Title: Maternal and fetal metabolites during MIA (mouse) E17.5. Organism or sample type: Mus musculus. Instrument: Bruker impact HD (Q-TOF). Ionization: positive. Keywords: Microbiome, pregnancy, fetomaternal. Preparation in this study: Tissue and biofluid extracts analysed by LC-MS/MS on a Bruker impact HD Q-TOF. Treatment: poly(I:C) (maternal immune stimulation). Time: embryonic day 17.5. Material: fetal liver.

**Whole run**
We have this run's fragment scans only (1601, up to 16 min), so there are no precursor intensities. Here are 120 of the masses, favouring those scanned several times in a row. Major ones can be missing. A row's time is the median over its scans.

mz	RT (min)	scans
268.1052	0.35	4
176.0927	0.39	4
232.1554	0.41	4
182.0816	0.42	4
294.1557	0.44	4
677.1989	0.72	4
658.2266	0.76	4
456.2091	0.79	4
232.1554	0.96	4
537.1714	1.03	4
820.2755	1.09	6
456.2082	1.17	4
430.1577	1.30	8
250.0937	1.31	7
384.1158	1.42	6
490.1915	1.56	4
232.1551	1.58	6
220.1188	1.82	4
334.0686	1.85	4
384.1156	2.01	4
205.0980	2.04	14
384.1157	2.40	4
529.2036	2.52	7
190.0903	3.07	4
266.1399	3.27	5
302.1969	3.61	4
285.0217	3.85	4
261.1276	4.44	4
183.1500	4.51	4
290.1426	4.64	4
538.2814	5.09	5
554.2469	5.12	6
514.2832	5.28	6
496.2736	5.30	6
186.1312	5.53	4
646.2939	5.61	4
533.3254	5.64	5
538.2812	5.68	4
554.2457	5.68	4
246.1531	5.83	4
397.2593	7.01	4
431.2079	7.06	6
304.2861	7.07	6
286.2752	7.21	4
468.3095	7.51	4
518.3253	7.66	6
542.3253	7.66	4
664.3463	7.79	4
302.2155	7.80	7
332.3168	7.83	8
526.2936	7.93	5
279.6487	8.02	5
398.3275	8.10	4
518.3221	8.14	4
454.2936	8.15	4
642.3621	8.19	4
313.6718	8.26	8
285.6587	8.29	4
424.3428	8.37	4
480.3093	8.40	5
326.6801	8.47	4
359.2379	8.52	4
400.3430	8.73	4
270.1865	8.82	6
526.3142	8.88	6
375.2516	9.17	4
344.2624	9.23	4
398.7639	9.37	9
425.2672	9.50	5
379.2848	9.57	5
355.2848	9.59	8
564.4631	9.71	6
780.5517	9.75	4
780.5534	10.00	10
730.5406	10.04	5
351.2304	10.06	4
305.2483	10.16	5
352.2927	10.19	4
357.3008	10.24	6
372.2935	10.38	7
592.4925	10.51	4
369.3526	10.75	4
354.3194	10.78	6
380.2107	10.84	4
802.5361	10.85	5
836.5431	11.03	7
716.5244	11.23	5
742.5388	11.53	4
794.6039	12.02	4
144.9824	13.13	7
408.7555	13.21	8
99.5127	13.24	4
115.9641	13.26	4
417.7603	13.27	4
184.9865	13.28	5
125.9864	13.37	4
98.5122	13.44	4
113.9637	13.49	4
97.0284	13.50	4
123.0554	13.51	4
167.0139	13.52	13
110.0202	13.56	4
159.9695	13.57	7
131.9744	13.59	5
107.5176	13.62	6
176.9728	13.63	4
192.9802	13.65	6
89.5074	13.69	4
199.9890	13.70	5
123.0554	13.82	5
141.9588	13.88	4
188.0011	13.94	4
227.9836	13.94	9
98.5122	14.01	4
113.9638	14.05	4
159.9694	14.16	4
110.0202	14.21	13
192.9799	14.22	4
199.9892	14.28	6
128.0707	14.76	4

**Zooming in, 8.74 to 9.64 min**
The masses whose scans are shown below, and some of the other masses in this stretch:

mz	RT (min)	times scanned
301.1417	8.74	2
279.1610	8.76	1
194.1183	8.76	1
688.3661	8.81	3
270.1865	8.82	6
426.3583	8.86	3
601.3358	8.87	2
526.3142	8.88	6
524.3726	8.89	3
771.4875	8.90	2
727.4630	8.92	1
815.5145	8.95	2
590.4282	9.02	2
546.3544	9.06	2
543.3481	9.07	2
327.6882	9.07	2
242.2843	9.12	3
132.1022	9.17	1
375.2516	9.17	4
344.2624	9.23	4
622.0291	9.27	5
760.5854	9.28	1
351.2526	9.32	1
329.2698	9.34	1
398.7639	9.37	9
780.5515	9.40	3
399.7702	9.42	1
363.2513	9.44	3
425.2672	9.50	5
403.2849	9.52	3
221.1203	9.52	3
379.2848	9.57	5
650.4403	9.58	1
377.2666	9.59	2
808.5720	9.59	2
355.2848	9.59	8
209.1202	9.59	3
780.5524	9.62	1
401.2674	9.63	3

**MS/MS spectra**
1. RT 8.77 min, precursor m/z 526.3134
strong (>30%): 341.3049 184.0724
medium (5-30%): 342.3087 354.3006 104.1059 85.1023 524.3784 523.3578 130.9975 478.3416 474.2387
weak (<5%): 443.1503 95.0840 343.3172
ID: Likely the lipid LPS 18:0 (C24H48NO9P, [M+H]+). Estimated probability 0.74.
Annotated peaks:
  354.3006 = C21H40NO3+ (C3H9O6P lost)
  341.3049 = C21H41O3+ (C3H8NO6P lost)
  184.0724 = C5H15NO4P+
  130.9975 = C4H3O5+
  104.1059 = C5H14NO+
  85.1023 = C6H13+

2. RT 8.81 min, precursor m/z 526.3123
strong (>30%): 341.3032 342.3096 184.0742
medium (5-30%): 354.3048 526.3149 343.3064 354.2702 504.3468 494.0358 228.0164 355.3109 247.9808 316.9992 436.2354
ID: Tentatively the lipid LPS 18:0 (C24H48NO9P, [M+H]+). Estimated probability 0.58.
Annotated peaks:
  526.3149 = precursor
  341.3032 = C21H41O3+ (C3H8NO6P lost)
  184.0742 = C5H15NO4P+

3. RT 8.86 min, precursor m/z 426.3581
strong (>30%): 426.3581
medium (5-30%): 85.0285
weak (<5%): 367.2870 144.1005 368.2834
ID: The ion is C25H48NO4+. Estimated probability 1.00. Class: Fatty Acyls.
Annotated peaks:
  426.3581 = precursor
  367.2870 = C22H39O4+ (C3H9N lost)
  85.0285 = C4H5O2+

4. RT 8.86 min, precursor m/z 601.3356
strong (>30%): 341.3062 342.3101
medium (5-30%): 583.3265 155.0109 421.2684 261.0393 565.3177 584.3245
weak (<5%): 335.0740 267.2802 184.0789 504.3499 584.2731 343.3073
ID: Lipid LPI 18:0 (C27H53O12P, [M+H]+); chains and positions are not fixed. Estimated probability 0.92.
Annotated peaks:
  583.3265 = C27H52O11P+ (H2O lost)
  565.3177 = C27H50O10P+ (2 H2O lost)
  341.3062 = C21H41O3+
  335.0740 = C9H20O11P+
  261.0393 = C13H9O6+
  155.0109 = C3H8O5P+

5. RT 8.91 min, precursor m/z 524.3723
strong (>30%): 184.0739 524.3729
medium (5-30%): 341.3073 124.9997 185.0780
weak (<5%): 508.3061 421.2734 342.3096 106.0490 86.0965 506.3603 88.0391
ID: The ion is C26H55NO7P+. Estimated probability 1.00. Class: Glycerophospholipids.
Annotated peaks:
  524.3729 = precursor
  421.2734 = C21H42O6P+ (C5H13NO lost)
  341.3073 = C21H41O3+ (C5H14NO4P lost)
  184.0739 = C5H15NO4P+
  124.9997 = C2H6O4P+

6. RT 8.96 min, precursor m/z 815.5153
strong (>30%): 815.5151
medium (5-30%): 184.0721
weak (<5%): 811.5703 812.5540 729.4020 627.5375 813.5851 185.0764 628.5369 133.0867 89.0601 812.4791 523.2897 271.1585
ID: Fragments with one fitting formula: 133.0867 C6H13O3+, 89.0601 C4H9O2+. Often a marker: 133.0867 (polyethylene glycol unit), 89.0601 (polyethylene glycol unit); isomers are possible. Formula: undetermined. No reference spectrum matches.

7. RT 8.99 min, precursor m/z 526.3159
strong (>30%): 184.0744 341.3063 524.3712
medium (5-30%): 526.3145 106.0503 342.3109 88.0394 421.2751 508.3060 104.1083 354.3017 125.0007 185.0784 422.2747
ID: Likely the lipid LPS 18:0 (C24H48NO9P, [M+H]+). Estimated probability 0.86.
Annotated peaks:
  526.3145 = precursor
  508.3060 = C24H47NO8P+ (H2O lost)
  354.3017 = C21H40NO3+ (C3H9O6P lost)
  341.3063 = C21H41O3+ (C3H8NO6P lost)
  184.0744 = C5H15NO4P+
  125.0007 = C2H6O4P+
  106.0503 = C3H8NO3+
  88.0394 = C3H6NO2+

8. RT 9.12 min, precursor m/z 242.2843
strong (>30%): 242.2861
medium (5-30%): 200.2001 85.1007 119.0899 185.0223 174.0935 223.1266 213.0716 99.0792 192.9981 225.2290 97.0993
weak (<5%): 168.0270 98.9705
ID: Ion formula probably C16H36N+.

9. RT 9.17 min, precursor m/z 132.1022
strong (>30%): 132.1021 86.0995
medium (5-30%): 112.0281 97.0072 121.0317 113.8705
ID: The ion is C6H14NO2+.

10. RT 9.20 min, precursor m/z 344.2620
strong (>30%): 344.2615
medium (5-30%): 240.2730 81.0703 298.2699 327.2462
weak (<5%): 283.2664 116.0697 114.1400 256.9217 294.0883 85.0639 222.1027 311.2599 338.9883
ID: Fragments with one fitting formula: 116.0697 C5H10NO2+, 81.0703 C6H9+. Formula: undetermined. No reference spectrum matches.

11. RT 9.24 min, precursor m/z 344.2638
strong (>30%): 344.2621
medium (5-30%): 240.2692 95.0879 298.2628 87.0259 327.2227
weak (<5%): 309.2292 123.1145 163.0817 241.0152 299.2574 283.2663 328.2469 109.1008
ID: Fragments with one fitting formula: 109.1008 C8H13+. Formula: undetermined. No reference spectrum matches.

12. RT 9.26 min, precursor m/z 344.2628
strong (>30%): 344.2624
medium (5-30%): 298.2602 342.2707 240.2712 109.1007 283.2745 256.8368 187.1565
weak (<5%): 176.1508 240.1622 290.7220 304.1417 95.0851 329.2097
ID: Fragments with one fitting formula: 109.1007 C8H13+, 95.0851 C7H11+. Formula: undetermined. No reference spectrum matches.

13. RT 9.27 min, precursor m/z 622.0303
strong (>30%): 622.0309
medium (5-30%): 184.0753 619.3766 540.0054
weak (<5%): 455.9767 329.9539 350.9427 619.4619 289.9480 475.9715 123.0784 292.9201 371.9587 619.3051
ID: Losses from the precursor: C6H10O4 to 475.9715. Formula: undetermined. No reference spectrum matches.

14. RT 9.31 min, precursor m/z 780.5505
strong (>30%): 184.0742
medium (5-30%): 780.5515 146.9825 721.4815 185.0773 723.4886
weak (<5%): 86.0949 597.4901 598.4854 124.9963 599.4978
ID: Ion formula probably C42H80NNaO8P+. Estimated probability 0.62. Class: Glycerophospholipids.
Annotated peaks:
  780.5515 = precursor
  721.4815 = C39H71NaO8P+ (C3H9N lost)
  146.9825 = C2H5NaO4P+

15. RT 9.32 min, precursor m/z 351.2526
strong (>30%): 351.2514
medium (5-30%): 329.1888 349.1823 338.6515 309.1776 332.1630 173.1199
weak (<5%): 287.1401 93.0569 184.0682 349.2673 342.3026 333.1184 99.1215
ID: The ion is C19H36NaO4+. Another ion of the same compound would help confirm this.

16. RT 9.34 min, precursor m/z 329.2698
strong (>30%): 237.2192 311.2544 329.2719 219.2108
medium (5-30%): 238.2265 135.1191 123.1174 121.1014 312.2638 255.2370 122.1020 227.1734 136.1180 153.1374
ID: The ion is C19H37O4+.

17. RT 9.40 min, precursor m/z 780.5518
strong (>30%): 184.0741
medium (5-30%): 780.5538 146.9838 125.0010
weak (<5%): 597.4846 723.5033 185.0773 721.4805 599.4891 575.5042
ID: Ion formula probably C42H80NNaO8P+. Estimated probability 0.62. Class: Glycerophospholipids.
Annotated peaks:
  780.5538 = precursor
  146.9838 = C4H4O4P+

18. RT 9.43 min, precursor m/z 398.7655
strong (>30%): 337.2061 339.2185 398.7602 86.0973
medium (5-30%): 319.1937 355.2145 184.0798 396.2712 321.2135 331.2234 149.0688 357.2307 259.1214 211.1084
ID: Fragments with one fitting formula: 86.0973 C5H12N+. Often a marker: 86.0973 (leucine or isoleucine immonium); isomers are possible. Formula: undetermined. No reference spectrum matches.

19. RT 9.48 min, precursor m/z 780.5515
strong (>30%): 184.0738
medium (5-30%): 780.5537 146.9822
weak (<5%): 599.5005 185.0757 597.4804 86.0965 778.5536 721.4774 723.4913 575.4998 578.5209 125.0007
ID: Ion formula probably C42H80NNaO8P+. Estimated probability 0.62. Class: Glycerophospholipids.
Annotated peaks:
  780.5537 = precursor
  146.9822 = C2H5NaO4P+

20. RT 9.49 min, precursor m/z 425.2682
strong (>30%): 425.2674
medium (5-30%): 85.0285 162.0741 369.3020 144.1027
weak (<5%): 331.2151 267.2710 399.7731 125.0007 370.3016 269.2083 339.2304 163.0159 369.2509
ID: Ion formula probably C25H38NaO4+. Another ion of the same compound would help confirm this. Estimated probability 0.83.
Annotated peaks:
  425.2674 = precursor
  269.2083 = C14H30NaO3+ (C11H8O lost)
  85.0285 = C4H5O2+

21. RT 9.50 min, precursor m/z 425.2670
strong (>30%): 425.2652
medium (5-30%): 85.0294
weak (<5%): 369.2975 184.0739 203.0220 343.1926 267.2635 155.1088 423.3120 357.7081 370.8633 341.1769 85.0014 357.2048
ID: Ion formula probably C25H38NaO4+. Another ion of the same compound would help confirm this.

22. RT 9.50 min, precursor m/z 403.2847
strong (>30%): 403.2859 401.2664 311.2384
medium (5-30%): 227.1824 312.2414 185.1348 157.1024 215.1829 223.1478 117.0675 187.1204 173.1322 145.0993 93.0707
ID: Ion formula probably C25H39O4+.

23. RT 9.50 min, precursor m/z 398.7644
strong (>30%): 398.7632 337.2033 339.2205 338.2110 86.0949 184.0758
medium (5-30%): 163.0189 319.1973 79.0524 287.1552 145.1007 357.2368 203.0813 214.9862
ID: Fragments with one fitting formula: 145.1007 C11H13+. Formula: undetermined. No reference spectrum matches.

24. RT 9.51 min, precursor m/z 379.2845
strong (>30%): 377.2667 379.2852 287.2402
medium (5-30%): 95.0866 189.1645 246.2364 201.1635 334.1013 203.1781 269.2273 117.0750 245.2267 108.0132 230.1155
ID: Ion formula probably C23H39O4+. This scan alone may not settle the call.

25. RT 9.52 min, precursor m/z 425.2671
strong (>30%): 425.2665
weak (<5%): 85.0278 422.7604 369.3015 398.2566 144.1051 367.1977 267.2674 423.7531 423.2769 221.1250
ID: Ion formula probably C25H38NaO4+. Another ion of the same compound would help confirm this.

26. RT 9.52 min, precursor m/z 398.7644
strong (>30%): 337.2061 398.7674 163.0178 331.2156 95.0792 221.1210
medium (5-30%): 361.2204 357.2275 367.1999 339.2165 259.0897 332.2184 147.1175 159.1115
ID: Fragments with one fitting formula: 147.1175 C11H15+. Formula: undetermined. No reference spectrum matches.

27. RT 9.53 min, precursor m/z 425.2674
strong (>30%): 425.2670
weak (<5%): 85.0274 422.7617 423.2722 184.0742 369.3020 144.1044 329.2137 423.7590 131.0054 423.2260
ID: Ion formula probably C25H38NaO4+. Another ion of the same compound would help confirm this.

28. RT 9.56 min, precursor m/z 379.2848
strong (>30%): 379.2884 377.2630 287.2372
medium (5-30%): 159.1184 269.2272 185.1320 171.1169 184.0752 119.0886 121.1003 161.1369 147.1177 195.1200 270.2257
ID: Fragments with one fitting formula: 171.1169 C13H15+, 147.1177 C11H15+. Formula: undetermined. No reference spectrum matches.

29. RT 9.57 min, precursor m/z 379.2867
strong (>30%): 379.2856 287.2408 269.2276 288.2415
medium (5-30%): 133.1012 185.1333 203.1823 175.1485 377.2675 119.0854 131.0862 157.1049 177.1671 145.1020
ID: Fragments with one fitting formula: 145.1020 C11H13+, 133.1012 C10H13+, 131.0862 C10H11+, 119.0854 C9H11+. Formula: undetermined. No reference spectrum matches.

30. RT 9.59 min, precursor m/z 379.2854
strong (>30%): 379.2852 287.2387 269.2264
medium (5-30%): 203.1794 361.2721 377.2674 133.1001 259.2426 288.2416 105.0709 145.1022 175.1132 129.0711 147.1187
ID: Likely formula C23H38O4 ([M+H]+, ion C23H39O4+). Estimated probability 0.96.
Annotated peaks:
  379.2852 = precursor
  361.2721 = C23H37O3+ (H2O lost)
  287.2387 = C20H31O+ (C3H8O3 lost)
  269.2264 = C20H29+
  259.2426 = C19H31+ (C4H8O4 lost)
  203.1794 = C15H23+ (C8H16O4 lost)
  145.1022 = C11H13+
  129.0711 = C10H9+
  105.0709 = C8H9+

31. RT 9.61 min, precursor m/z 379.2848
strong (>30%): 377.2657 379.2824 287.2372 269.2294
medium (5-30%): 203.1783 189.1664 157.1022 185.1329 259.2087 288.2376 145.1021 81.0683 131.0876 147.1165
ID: The ion is C23H39O4+. This scan alone may not settle the call.

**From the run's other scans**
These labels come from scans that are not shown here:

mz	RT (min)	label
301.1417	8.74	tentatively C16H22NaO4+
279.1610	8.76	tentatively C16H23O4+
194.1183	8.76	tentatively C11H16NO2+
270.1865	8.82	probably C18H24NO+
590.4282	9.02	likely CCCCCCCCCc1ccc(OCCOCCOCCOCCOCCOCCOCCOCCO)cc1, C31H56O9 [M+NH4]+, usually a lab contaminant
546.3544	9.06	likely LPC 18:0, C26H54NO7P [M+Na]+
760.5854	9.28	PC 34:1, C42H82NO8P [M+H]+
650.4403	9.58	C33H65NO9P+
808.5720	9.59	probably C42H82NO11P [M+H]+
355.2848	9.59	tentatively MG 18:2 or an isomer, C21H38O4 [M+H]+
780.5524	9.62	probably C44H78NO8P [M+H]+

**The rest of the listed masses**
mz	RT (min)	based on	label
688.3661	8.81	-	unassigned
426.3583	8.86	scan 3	C25H48NO4+
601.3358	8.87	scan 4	LPI 18:0, C27H53O12P [M+H]+
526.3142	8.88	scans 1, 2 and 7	likely LPS 18:0, C24H48NO9P [M+H]+
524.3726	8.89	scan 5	C26H55NO7P+
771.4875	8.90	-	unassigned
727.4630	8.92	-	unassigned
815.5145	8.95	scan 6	unassigned
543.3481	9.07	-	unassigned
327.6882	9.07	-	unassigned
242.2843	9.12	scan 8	tentatively C16H36N+
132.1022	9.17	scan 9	probably C6H14NO2+
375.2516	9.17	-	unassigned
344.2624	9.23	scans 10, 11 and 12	unassigned
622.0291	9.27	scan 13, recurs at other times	unassigned (perhaps background, or a peak's tail)
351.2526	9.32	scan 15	probably C19H36NaO4+
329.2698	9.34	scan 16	probably C19H37O4+
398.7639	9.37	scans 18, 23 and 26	unassigned
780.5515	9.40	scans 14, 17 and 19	tentatively C42H80NNaO8P+
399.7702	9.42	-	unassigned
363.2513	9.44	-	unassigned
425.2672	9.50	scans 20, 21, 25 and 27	tentatively C25H38NaO4+
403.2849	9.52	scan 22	tentatively C25H39O4+
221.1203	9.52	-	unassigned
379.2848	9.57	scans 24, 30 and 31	probably C23H38O4 [M+H]+
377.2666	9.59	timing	probably [M+Na]+ of the molecule that gives 355.2848 (tentatively MG 18:2 or an isomer)
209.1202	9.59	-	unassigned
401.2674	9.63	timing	probably [M+Na]+ of the molecule that gives 379.2848 (C23H38O4)

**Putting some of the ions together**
- At 9.57 min, 2 masses probably come from one molecule, C23H38O4: 379.2848 [M+H]+ and 401.2674 [M+Na]+.
- At 9.59 min, 2 masses probably come from one molecule, tentatively MG 18:2 or an isomer (C21H38O4): 355.2848 [M+H]+ and 377.2666 [M+Na]+.